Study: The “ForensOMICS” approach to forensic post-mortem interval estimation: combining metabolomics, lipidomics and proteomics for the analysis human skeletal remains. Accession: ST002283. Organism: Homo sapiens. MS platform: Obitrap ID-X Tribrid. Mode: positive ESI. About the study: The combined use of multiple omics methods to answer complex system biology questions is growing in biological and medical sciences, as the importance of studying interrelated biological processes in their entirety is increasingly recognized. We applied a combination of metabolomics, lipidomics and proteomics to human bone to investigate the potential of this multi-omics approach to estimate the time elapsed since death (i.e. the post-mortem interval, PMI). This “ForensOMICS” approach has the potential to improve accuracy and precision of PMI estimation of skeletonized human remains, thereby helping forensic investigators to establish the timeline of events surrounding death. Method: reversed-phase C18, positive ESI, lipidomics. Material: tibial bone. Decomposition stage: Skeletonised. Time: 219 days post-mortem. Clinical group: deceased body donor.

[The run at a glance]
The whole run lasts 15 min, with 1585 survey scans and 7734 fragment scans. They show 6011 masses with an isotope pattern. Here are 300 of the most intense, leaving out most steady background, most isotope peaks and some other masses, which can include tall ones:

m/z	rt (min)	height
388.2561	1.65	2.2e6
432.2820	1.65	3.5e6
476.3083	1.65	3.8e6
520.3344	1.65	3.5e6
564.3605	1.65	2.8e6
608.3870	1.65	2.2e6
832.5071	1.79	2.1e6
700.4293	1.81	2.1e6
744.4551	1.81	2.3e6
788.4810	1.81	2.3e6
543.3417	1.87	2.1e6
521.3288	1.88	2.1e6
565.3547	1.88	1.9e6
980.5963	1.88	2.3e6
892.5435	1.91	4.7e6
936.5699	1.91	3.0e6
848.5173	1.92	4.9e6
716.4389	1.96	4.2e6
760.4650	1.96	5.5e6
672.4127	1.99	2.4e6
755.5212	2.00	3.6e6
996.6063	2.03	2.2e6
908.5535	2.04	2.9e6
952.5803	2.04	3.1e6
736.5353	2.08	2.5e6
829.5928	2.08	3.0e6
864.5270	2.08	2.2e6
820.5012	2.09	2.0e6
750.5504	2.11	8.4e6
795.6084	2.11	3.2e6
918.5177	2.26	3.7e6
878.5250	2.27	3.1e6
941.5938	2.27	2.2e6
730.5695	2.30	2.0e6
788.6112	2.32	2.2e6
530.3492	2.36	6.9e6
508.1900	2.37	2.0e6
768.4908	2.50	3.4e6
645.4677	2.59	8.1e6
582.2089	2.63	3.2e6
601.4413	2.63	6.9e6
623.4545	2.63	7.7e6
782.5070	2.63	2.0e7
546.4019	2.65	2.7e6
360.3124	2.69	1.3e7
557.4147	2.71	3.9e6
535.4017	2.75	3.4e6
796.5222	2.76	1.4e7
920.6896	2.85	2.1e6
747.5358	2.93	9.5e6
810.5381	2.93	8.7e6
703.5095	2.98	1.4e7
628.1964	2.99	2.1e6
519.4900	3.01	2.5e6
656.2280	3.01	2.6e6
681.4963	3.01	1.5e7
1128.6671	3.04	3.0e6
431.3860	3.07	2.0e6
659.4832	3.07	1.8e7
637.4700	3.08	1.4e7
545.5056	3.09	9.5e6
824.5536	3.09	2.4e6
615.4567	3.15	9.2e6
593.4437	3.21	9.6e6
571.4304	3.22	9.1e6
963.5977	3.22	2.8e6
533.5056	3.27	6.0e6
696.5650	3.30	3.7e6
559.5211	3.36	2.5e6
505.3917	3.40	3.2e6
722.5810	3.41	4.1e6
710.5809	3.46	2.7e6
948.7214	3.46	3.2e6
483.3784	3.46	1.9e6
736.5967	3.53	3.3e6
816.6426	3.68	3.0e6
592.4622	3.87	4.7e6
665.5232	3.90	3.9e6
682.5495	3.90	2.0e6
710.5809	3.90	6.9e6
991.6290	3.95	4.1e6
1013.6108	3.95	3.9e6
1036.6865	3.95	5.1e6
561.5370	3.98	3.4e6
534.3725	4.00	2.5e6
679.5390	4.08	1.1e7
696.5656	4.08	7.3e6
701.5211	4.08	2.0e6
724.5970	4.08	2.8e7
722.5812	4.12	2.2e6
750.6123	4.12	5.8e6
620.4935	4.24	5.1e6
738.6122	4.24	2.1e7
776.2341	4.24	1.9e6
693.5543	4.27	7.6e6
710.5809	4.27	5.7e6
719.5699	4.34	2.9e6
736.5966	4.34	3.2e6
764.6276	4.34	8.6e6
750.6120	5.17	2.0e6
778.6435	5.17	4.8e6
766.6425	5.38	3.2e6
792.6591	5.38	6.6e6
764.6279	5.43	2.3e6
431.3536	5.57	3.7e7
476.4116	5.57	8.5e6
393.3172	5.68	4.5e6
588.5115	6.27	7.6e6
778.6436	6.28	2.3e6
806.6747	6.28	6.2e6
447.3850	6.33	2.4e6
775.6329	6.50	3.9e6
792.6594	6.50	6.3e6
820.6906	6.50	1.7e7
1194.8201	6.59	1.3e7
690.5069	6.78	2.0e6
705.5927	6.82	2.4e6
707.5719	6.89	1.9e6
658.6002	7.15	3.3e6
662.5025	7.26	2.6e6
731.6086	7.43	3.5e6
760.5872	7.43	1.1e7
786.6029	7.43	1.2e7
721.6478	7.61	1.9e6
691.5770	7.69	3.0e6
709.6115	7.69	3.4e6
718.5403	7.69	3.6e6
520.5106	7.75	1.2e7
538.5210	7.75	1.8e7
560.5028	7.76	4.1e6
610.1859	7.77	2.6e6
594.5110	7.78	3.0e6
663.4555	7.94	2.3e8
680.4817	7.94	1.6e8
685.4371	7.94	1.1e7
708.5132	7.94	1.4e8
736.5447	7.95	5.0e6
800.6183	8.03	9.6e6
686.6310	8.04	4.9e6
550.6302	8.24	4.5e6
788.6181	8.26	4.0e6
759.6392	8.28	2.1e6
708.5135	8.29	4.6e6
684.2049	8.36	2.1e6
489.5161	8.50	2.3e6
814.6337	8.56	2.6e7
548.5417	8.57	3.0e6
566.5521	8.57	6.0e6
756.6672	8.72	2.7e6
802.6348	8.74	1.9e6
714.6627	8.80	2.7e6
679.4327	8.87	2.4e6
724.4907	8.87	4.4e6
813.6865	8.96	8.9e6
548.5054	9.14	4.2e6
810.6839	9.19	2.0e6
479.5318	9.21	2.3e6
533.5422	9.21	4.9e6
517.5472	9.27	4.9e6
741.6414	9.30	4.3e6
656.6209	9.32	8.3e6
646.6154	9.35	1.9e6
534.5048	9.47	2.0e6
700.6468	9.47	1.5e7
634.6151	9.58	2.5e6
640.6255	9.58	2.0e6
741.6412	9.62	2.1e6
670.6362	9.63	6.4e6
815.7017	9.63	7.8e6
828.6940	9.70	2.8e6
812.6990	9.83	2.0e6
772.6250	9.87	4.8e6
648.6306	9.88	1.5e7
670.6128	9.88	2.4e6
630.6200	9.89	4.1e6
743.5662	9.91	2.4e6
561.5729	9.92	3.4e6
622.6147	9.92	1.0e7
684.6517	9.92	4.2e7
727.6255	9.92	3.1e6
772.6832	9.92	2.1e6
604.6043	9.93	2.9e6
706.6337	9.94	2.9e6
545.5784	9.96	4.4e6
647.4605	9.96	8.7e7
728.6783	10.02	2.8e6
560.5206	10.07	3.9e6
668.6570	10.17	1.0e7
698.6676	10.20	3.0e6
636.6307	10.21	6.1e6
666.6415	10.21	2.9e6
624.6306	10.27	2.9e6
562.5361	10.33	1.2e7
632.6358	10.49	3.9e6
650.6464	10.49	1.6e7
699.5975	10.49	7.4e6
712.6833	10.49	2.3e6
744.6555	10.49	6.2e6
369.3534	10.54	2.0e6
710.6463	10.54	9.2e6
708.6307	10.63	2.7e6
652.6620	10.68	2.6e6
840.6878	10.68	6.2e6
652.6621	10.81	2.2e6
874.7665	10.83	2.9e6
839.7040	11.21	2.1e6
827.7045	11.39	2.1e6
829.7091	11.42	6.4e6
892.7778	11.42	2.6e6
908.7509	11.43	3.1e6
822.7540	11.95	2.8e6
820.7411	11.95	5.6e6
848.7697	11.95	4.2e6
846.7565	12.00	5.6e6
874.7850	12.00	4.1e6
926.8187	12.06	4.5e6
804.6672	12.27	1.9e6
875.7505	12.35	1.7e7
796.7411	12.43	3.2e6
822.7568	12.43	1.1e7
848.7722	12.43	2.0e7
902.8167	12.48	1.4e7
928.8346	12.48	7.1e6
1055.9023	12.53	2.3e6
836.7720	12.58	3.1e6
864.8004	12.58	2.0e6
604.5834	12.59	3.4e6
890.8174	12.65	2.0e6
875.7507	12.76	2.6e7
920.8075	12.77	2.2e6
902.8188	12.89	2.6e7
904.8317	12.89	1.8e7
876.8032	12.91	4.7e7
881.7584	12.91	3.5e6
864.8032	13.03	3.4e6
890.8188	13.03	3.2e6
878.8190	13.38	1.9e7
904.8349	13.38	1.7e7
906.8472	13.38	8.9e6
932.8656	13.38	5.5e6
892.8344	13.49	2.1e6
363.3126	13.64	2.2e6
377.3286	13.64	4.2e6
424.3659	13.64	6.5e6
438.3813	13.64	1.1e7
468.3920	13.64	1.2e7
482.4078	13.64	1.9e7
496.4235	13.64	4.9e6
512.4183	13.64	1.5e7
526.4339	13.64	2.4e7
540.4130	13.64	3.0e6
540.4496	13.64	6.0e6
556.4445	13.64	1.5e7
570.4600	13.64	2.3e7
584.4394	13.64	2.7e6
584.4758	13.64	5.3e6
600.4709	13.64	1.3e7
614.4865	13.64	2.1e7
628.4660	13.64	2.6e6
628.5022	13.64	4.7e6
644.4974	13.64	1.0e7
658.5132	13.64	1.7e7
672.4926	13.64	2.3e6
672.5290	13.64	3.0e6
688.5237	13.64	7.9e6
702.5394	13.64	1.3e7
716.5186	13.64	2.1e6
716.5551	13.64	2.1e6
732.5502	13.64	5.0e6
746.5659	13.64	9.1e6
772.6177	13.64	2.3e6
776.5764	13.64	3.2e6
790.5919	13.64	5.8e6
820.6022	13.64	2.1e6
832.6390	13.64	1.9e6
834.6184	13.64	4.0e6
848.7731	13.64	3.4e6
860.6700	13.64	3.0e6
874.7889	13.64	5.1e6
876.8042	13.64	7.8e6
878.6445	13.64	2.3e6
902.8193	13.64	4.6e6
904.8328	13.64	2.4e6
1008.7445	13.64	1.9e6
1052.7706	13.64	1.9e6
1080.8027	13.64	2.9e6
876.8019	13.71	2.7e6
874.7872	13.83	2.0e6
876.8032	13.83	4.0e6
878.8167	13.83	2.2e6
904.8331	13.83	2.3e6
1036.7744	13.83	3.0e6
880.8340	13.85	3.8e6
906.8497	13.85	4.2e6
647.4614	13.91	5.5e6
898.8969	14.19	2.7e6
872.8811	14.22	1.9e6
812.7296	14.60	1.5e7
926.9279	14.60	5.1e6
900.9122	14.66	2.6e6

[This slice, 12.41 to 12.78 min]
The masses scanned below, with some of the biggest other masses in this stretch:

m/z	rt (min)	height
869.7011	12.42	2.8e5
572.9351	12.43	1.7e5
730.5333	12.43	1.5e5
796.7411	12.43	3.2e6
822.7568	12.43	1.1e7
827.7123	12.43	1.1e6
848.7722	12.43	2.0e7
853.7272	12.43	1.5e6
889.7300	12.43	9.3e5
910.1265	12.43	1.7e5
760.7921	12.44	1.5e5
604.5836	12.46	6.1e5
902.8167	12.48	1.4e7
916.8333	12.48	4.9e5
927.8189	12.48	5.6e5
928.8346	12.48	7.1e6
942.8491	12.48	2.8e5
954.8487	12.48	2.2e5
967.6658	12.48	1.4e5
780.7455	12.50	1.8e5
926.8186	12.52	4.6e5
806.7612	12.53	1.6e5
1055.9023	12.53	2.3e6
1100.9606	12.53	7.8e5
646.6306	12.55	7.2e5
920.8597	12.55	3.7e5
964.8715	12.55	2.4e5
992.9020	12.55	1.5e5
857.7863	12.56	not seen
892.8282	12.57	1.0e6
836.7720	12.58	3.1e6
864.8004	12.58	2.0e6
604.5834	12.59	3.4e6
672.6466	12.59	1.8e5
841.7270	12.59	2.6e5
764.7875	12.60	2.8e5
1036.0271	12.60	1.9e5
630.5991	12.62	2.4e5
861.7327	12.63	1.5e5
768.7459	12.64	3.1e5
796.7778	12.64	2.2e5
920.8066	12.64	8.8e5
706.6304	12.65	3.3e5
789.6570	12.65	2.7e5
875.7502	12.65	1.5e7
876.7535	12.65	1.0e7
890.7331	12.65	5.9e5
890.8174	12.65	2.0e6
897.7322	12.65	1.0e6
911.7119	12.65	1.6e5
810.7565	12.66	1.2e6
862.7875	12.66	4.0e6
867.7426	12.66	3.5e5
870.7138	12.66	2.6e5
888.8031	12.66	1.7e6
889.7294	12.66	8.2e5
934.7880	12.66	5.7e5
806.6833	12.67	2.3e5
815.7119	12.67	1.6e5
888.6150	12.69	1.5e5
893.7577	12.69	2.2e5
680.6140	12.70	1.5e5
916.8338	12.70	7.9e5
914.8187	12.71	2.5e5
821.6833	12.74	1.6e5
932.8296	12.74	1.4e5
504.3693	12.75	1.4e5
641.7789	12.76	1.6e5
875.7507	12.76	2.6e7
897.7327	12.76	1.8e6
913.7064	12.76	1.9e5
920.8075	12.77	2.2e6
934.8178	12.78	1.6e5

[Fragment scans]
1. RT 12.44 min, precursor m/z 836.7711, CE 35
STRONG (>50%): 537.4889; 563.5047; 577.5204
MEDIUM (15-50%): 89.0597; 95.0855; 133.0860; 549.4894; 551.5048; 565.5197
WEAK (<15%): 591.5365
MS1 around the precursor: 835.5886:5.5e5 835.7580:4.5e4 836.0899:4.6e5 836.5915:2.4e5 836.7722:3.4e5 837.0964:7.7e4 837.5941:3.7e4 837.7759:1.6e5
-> Level 3: TG 49:1 | C52H98O6 | [M+NH4]+. Only the total of carbons and double bonds is known.
Fragment ions:
591.5365: C38H71O4+
577.5204: C37H69O4+
565.5197: C36H69O4+
563.5047: C36H67O4+
551.5048: C35H67O4+
549.4894: C35H65O4+
537.4889: C34H65O4+
95.0855: C7H11+

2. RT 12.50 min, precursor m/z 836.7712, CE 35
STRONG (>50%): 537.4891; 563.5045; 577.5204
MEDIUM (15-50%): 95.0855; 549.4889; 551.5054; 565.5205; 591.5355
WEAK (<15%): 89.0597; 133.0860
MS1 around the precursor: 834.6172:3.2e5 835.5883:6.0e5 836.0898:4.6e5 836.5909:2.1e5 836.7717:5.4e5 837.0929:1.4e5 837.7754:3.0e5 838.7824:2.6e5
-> [M+NH4]+ of TG 49:1, C52H98O6 (rule-based lipid annotation).
Fragment ions:
591.5355: C38H71O4+
577.5204: C37H69O4+
565.5205: C36H69O4+
563.5045: C36H67O4+
551.5054: C35H67O4+
549.4889: C35H65O4+
537.4891: C34H65O4+
95.0855: C7H11+

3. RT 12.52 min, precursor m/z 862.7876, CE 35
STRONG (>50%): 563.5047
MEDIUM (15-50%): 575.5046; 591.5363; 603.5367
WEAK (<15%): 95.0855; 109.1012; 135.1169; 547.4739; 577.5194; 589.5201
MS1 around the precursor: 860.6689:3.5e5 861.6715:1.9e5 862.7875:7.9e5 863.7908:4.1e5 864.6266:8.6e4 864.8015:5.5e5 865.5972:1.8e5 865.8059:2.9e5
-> Lipid: TG 51:2 (C54H100O6, [M+NH4]+).
Fragment ions:
603.5367: C39H71O4+
591.5363: C38H71O4+
589.5201: C38H69O4+
577.5194: C37H69O4+
575.5046: C37H67O4+
563.5047: C36H67O4+
547.4739: C35H63O4+
135.1169: C10H15+
109.1012: C8H13+
95.0855: C7H11+

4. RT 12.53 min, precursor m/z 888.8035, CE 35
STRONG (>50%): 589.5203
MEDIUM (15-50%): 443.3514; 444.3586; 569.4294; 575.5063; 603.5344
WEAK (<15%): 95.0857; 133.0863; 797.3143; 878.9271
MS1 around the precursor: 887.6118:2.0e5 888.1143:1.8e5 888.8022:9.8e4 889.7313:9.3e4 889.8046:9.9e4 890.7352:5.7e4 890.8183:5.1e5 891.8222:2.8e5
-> Lipid: TG 53:3 (C56H102O6, [M+NH4]+).
Fragment ions:
603.5344: C39H71O4+
589.5203: C38H69O4+
443.3514: C29H47O3+
95.0857: C7H11+

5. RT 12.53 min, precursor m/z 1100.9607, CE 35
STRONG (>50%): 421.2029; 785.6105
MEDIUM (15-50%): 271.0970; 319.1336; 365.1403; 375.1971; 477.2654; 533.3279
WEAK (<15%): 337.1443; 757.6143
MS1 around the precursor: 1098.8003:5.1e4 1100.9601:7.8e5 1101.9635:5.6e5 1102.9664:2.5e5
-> Tentative composition C72H126NO6+. This scan alone may not settle the call. (p = 0.72).
Fragment ions:
757.6143: C51H81O4+
477.2654: C30H37O5+
421.2029: C26H29O5+
375.1971: C25H27O3+
337.1443: C21H21O4+
319.1336: C21H19O3+
271.0970: C16H15O4+

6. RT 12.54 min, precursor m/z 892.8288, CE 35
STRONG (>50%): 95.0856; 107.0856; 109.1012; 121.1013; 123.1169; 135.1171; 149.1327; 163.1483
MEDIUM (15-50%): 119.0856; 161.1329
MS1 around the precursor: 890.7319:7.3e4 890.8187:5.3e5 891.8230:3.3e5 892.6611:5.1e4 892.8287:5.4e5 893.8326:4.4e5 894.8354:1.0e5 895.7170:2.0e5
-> Tentative composition C56H108NO6+.

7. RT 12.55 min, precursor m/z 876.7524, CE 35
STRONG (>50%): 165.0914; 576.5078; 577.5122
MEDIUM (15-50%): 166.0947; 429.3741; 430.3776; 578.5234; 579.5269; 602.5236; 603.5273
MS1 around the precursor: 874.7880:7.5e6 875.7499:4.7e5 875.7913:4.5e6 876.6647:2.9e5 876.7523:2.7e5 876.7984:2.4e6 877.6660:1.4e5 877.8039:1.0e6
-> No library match. Formula: undetermined. Fragments with one fitting formula: 165.0914 C10H13O2+. The spectrum may be mixed.

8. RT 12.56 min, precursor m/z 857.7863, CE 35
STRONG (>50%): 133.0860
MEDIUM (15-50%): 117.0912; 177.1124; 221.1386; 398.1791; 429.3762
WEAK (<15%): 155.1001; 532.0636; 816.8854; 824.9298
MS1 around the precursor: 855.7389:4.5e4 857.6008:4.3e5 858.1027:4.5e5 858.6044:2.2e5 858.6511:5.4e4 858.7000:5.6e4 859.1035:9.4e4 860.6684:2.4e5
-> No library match. Formula: undetermined. Fragments with one fitting formula: 117.0912 C6H13O2+.

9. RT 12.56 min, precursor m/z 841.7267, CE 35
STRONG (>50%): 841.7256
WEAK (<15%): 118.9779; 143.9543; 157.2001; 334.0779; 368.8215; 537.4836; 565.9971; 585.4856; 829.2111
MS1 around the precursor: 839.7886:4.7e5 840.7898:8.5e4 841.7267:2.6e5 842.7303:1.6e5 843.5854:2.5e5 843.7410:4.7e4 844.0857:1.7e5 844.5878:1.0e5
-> Elutes with scan 1, and together they fit one molecule, C52H98O6, as [M+NH4]+ there and [M+Na]+ here. That would make the ion C52H98NaO6+.

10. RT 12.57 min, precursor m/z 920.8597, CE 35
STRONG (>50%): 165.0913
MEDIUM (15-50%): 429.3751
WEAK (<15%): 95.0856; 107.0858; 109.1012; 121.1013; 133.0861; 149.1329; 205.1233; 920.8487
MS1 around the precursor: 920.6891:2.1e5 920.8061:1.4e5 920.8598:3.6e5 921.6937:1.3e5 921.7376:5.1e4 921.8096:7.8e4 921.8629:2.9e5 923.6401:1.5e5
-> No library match. Formula: undetermined. Fragments with one fitting formula: 165.0913 C10H13O2+, 121.1013 C9H13+, 109.1012 C8H13+, 95.0856 C7H11+.

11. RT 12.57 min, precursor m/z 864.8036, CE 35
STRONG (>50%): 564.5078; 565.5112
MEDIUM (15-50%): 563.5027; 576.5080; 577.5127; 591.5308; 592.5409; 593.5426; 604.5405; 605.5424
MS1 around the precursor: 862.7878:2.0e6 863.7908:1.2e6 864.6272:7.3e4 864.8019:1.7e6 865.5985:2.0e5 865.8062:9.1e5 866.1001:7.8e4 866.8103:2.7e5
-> Tentative composition C54H106NO6+.

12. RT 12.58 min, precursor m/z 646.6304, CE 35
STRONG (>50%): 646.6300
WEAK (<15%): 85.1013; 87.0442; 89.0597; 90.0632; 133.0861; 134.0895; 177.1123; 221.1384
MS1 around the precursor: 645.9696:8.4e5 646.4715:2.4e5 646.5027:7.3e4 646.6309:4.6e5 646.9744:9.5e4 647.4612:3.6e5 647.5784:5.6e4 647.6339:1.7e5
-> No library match. Formula: undetermined. Fragments with one fitting formula: 89.0597 C4H9O2+, 87.0442 C4H7O2+, 85.1013 C6H13+. Possible markers: 89.0597 (polyethylene glycol unit).

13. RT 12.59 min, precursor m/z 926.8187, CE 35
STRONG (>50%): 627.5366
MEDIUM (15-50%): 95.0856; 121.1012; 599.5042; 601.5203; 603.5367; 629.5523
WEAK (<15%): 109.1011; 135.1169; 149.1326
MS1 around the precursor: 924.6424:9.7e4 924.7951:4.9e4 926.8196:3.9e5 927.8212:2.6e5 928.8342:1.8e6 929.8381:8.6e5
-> [M+NH4]+ of TG 56:5, C59H104O6 (rule-based lipid annotation).
Fragment ions:
629.5523: C41H73O4+
627.5366: C41H71O4+
603.5367: C39H71O4+
601.5203: C39H69O4+
599.5042: C39H67O4+
149.1326: C11H17+
135.1169: C10H15+
121.1012: C9H13+
109.1011: C8H13+
95.0856: C7H11+

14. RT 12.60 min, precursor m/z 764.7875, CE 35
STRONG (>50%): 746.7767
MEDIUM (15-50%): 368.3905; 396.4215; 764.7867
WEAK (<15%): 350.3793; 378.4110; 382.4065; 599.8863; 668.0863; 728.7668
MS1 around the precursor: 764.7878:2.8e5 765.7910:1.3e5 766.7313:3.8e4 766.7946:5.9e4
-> A weak lead: Cer 50:0;O2, C50H101NO3, [M+H]+. (p = 0.52).
Fragment ions:
764.7867: C50H102NO3+ (precursor)
746.7767: C50H100NO2+ (loss of H2O)
728.7668: C50H98NO+ (loss of 2 H2O)
396.4215: C26H54NO+
378.4110: C26H52N+
350.3793: C24H48N+

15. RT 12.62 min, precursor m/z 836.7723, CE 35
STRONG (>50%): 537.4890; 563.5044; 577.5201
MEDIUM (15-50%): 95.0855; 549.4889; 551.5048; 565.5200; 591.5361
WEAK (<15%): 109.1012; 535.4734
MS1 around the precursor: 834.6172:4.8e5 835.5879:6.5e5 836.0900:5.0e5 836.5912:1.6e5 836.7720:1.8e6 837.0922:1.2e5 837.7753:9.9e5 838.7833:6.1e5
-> Lipid: TG 49:1 (C52H98O6, [M+NH4]+).
Fragment ions:
591.5361: C38H71O4+
577.5201: C37H69O4+
565.5200: C36H69O4+
563.5044: C36H67O4+
551.5048: C35H67O4+
549.4889: C35H65O4+
537.4890: C34H65O4+
535.4734: C34H63O4+
109.1012: C8H13+
95.0855: C7H11+

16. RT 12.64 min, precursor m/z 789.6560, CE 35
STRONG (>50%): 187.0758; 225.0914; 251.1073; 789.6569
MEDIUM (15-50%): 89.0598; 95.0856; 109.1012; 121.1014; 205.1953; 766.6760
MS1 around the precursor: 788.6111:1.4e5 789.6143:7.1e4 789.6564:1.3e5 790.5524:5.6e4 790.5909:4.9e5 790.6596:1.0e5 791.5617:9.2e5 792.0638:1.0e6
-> Tentative composition C56H85O2+. (p = 0.58).
Fragment ions:
789.6569: C56H85O2+ (precursor)
251.1073: C17H15O2+
225.0914: C15H13O2+
205.1953: C15H25+
187.0758: C12H11O2+
121.1014: C9H13+
109.1012: C8H13+
95.0856: C7H11+
Possible structures for C56H84O2 [M+H]+ (probability):
0.15 CC(C)=CCCC(C)=CCCC(C)=CCCC(C)=CCCC(C)=CCCC(C)=CCCC(C)CCCC(C)CCCC(C)=CCC1=C(C)C(=O)c2ccccc2C1=O
0.08 CC(C)=CCCC(C)CCCC(C)=CCCC(C)=CCCC(C)=CCCC(C)=CCCC(C)=CCCC(C)=CCCC(C)=CCc1c(C)c(O)c2ccccc2c1O
0.77 something else

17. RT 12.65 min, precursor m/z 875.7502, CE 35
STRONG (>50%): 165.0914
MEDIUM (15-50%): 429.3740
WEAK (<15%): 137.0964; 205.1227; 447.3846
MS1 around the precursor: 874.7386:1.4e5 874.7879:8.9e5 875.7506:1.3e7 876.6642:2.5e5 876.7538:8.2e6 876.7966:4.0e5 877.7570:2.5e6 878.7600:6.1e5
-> Tentative composition C56H100NaO5+. Another ion of the same compound would help confirm this. (p = 0.77).
Fragment ions:
447.3846: C29H51O3+
429.3740: C29H49O2+
205.1227: C13H17O2+
165.0914: C10H13O2+

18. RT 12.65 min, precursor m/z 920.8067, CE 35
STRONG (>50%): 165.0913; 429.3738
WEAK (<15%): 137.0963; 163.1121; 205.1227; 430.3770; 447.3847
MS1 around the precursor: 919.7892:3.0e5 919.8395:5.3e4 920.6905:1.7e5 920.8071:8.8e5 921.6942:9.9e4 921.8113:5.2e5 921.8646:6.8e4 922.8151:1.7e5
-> Tentative composition C60H106NO5+. Another ion of the same compound would help confirm this. (p = 0.61).
Fragment ions:
447.3847: C29H51O3+
429.3738: C29H49O2+
205.1227: C13H17O2+
165.0913: C10H13O2+

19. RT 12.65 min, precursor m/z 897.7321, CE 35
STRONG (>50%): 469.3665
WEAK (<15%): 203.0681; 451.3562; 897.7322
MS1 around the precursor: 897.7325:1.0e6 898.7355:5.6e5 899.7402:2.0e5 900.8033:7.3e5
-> Tentative composition C55H102KO6+.
Fragment ions:
897.7322: C55H102KO6+ (precursor)
203.0681: C7H16KO4+

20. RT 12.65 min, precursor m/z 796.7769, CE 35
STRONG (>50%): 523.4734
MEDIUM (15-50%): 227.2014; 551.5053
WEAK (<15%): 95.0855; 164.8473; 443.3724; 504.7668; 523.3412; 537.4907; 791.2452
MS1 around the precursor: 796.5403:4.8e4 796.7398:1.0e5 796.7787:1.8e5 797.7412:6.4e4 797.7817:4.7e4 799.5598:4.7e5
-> Tentative composition C50H102NO5+. Some main peaks are unassigned, so the spectrum may be mixed.

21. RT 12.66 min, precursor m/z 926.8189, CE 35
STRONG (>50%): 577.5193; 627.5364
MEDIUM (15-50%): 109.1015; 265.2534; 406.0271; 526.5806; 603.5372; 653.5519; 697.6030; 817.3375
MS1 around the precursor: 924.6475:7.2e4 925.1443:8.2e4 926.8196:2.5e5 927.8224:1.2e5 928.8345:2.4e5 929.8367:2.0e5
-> Level 3: TG 56:5 | C59H104O6 | [M+NH4]+.
Fragment ions:
697.6030: C45H79NO4+•
653.5519: C43H73O4+
627.5364: C41H71O4+
603.5372: C39H71O4+
577.5193: C37H69O4+
265.2534: C18H33O+
109.1015: C8H13+

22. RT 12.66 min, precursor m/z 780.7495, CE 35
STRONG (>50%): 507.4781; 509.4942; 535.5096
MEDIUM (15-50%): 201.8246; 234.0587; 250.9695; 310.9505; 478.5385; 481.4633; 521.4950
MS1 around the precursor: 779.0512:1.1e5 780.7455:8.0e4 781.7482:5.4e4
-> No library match. Formula: undetermined.

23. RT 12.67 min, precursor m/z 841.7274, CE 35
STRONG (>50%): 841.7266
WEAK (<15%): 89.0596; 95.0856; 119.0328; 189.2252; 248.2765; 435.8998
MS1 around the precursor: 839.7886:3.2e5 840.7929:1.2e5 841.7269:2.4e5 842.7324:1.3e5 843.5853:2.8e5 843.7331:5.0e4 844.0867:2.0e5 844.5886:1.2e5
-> This mass peaks at the same time as that of scan 1, and together they fit one molecule, C52H98O6, as [M+NH4]+ there and [M+Na]+ here. That would make the ion C52H98NaO6+.

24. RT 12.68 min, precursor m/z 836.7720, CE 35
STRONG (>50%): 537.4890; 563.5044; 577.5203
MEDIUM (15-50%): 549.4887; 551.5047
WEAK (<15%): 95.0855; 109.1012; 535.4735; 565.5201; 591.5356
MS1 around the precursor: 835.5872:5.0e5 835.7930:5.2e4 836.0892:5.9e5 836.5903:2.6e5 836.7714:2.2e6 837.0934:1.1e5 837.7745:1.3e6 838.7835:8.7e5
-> Lipid: TG 49:1 (C52H98O6, [M+NH4]+).
Fragment ions:
591.5356: C38H71O4+
577.5203: C37H69O4+
565.5201: C36H69O4+
563.5044: C36H67O4+
551.5047: C35H67O4+
549.4887: C35H65O4+
537.4890: C34H65O4+
535.4735: C34H63O4+
109.1012: C8H13+
95.0855: C7H11+

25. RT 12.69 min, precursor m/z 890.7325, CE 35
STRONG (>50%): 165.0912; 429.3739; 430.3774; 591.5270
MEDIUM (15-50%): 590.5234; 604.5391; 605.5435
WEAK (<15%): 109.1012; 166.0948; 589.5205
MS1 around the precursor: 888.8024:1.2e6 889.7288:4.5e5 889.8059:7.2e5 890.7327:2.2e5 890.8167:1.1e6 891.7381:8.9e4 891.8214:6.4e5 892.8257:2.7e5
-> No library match. Formula: undetermined. Fragments with one fitting formula: 109.1012 C8H13+. The spectrum may be mixed.

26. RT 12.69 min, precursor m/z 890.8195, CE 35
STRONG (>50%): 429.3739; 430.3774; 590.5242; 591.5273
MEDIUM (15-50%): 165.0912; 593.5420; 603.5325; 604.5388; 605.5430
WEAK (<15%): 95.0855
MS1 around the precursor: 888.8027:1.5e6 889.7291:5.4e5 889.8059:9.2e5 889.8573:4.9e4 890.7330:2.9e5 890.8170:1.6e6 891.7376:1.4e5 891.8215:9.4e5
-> Tentative composition C56H108NO6+.

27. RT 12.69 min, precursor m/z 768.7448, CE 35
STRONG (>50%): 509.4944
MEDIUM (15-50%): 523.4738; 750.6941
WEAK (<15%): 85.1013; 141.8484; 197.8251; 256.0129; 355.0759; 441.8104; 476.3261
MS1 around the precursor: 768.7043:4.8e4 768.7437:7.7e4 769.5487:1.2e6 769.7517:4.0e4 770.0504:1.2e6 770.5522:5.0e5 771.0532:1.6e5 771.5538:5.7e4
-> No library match. Formula: undetermined. Fragments with one fitting formula: 85.1013 C6H13+.

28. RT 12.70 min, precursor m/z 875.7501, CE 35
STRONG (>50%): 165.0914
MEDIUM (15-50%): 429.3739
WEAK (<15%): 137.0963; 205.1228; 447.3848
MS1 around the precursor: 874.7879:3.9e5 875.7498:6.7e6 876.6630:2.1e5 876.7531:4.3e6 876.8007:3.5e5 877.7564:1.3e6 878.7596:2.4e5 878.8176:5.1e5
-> Tentative composition C58H99O5+. Another ion of the same compound would help confirm this. (p = 0.68).
Fragment ions:
429.3739: C29H49O2+
165.0914: C10H13O2+

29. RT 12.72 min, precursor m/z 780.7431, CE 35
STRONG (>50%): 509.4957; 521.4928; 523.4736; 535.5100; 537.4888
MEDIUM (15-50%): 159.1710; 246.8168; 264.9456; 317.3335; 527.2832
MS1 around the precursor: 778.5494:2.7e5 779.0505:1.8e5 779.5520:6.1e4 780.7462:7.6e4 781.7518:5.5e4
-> Tentative composition C49H98NO5+. This scan alone may not settle the call.

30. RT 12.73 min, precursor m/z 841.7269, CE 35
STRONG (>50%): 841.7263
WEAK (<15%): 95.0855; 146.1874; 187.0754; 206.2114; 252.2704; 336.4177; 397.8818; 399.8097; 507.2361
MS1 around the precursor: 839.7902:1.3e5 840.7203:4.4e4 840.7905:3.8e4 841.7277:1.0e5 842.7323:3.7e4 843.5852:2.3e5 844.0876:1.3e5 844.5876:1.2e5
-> This mass peaks at the same time as that of scan 1, and together they fit one molecule, C52H98O6, as [M+NH4]+ there and [M+Na]+ here. From this scan alone: Tentative composition C54H97O6+. This scan alone may not settle the call.

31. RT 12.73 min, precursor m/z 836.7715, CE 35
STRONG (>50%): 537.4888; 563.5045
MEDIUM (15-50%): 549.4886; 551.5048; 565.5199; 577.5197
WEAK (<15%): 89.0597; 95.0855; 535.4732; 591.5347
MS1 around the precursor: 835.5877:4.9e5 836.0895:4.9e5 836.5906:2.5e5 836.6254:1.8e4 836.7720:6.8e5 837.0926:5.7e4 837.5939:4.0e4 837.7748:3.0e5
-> triacylglycerol; TG 49:1; C52H98O6; [M+NH4]+.
Fragment ions:
591.5347: C38H71O4+
577.5197: C37H69O4+
565.5199: C36H69O4+
563.5045: C36H67O4+
551.5048: C35H67O4+
549.4886: C35H65O4+
537.4888: C34H65O4+
535.4732: C34H63O4+
95.0855: C7H11+

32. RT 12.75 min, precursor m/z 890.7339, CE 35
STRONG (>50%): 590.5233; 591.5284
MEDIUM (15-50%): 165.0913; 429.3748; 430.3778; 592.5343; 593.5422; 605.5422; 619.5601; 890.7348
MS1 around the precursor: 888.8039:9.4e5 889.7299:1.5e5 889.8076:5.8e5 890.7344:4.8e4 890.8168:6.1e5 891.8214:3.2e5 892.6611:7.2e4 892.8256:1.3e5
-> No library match. Formula: undetermined. Fragments with one fitting formula: 165.0913 C10H13O2+. The spectrum may be mixed.

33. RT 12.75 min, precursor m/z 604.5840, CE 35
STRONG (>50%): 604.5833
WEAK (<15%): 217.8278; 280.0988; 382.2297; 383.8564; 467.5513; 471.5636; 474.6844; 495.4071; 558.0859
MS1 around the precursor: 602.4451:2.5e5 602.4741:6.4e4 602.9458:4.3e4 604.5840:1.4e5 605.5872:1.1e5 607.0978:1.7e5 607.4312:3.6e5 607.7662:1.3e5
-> Reads as inorganic or metal-containing ion. (p = 0.65)

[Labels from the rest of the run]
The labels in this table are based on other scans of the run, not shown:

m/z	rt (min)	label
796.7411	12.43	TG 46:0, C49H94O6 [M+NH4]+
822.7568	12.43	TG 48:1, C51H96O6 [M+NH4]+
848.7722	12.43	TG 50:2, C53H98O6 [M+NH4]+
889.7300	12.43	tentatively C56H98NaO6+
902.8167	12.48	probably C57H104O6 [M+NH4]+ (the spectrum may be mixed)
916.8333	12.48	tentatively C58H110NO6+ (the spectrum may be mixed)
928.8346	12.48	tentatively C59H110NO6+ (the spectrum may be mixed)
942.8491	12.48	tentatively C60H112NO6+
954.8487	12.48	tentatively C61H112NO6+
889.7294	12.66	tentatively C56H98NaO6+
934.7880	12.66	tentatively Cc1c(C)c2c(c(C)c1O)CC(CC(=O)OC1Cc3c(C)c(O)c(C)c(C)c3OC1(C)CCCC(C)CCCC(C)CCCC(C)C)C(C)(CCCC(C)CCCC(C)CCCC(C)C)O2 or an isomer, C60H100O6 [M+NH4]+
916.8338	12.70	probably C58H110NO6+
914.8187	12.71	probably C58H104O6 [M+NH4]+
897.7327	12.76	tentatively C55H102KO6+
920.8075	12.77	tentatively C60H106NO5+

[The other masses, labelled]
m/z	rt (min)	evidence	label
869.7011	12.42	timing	probably [M+K]+ of the molecule that gives 848.7722 (TG 50:2)
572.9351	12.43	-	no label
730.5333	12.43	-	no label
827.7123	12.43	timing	probably [M+Na]+ of the molecule that gives 822.7568 (TG 48:1)
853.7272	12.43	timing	probably [M+Na]+ of the molecule that gives 848.7722 (TG 50:2)
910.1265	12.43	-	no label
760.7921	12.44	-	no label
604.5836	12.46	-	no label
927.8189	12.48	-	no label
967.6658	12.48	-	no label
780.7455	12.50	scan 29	tentatively C49H98NO5+
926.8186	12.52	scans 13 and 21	TG 56:5, C59H104O6 [M+NH4]+
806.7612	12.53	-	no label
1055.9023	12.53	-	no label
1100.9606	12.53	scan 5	tentatively C72H126NO6+
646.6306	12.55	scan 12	no label
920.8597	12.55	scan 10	no label
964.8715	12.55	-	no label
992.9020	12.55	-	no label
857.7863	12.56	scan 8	no label
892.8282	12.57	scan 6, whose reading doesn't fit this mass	no label
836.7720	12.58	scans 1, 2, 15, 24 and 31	TG 49:1, C52H98O6 [M+NH4]+
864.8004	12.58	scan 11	tentatively C54H106NO6+
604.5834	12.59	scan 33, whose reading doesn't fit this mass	no label
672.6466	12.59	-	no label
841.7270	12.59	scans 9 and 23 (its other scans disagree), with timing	probably [M+Na]+ of the molecule that gives 836.7720 (TG 49:1)
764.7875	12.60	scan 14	tentatively Cer 50:0;O2, C50H101NO3 [M+H]+
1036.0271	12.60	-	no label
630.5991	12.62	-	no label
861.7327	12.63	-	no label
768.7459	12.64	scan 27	no label
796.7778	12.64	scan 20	tentatively C50H102NO5+ (the spectrum may be mixed)
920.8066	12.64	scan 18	tentatively C60H106NO5+
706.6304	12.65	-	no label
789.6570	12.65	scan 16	tentatively C56H85O2+
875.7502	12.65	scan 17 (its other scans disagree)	tentatively C56H100NaO5+
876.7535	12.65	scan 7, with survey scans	probably an isotope peak of 875.7502
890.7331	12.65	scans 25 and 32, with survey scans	probably an isotope peak of 889.7294
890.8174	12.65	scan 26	tentatively C56H108NO6+
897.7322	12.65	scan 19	tentatively C55H102KO6+
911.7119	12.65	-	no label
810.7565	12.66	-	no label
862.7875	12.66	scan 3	TG 51:2, C54H100O6 [M+NH4]+
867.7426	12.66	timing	probably [M+Na]+ of the molecule that gives 862.7875 (TG 51:2)
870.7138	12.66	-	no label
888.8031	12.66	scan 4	TG 53:3, C56H102O6 [M+NH4]+
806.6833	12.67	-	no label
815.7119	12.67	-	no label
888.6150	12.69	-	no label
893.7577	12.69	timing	probably [M+Na]+ of the molecule that gives 888.8031 (TG 53:3)
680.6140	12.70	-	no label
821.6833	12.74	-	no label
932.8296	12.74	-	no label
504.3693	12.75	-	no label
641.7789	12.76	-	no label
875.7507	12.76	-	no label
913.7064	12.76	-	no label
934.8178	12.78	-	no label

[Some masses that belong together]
- At 12.43 min, 3 masses probably come from one molecule, TG 50:2 (C53H98O6): 848.7722 [M+NH4]+, 853.7272 [M+Na]+ and 869.7011 [M+K]+.
- At 12.43 min, 2 masses probably come from one molecule, TG 48:1 (C51H96O6): 822.7568 [M+NH4]+ and 827.7123 [M+Na]+.
- At 12.58 min, 2 masses probably come from one molecule, TG 49:1 (C52H98O6): 836.7720 [M+NH4]+ and 841.7270 [M+Na]+.
- At 12.66 min, 2 masses probably come from one molecule, TG 51:2 (C54H100O6): 862.7875 [M+NH4]+ and 867.7426 [M+Na]+.
- At 12.66 min, 2 masses probably come from one molecule, TG 53:3 (C56H102O6): 888.8031 [M+NH4]+ and 893.7577 [M+Na]+.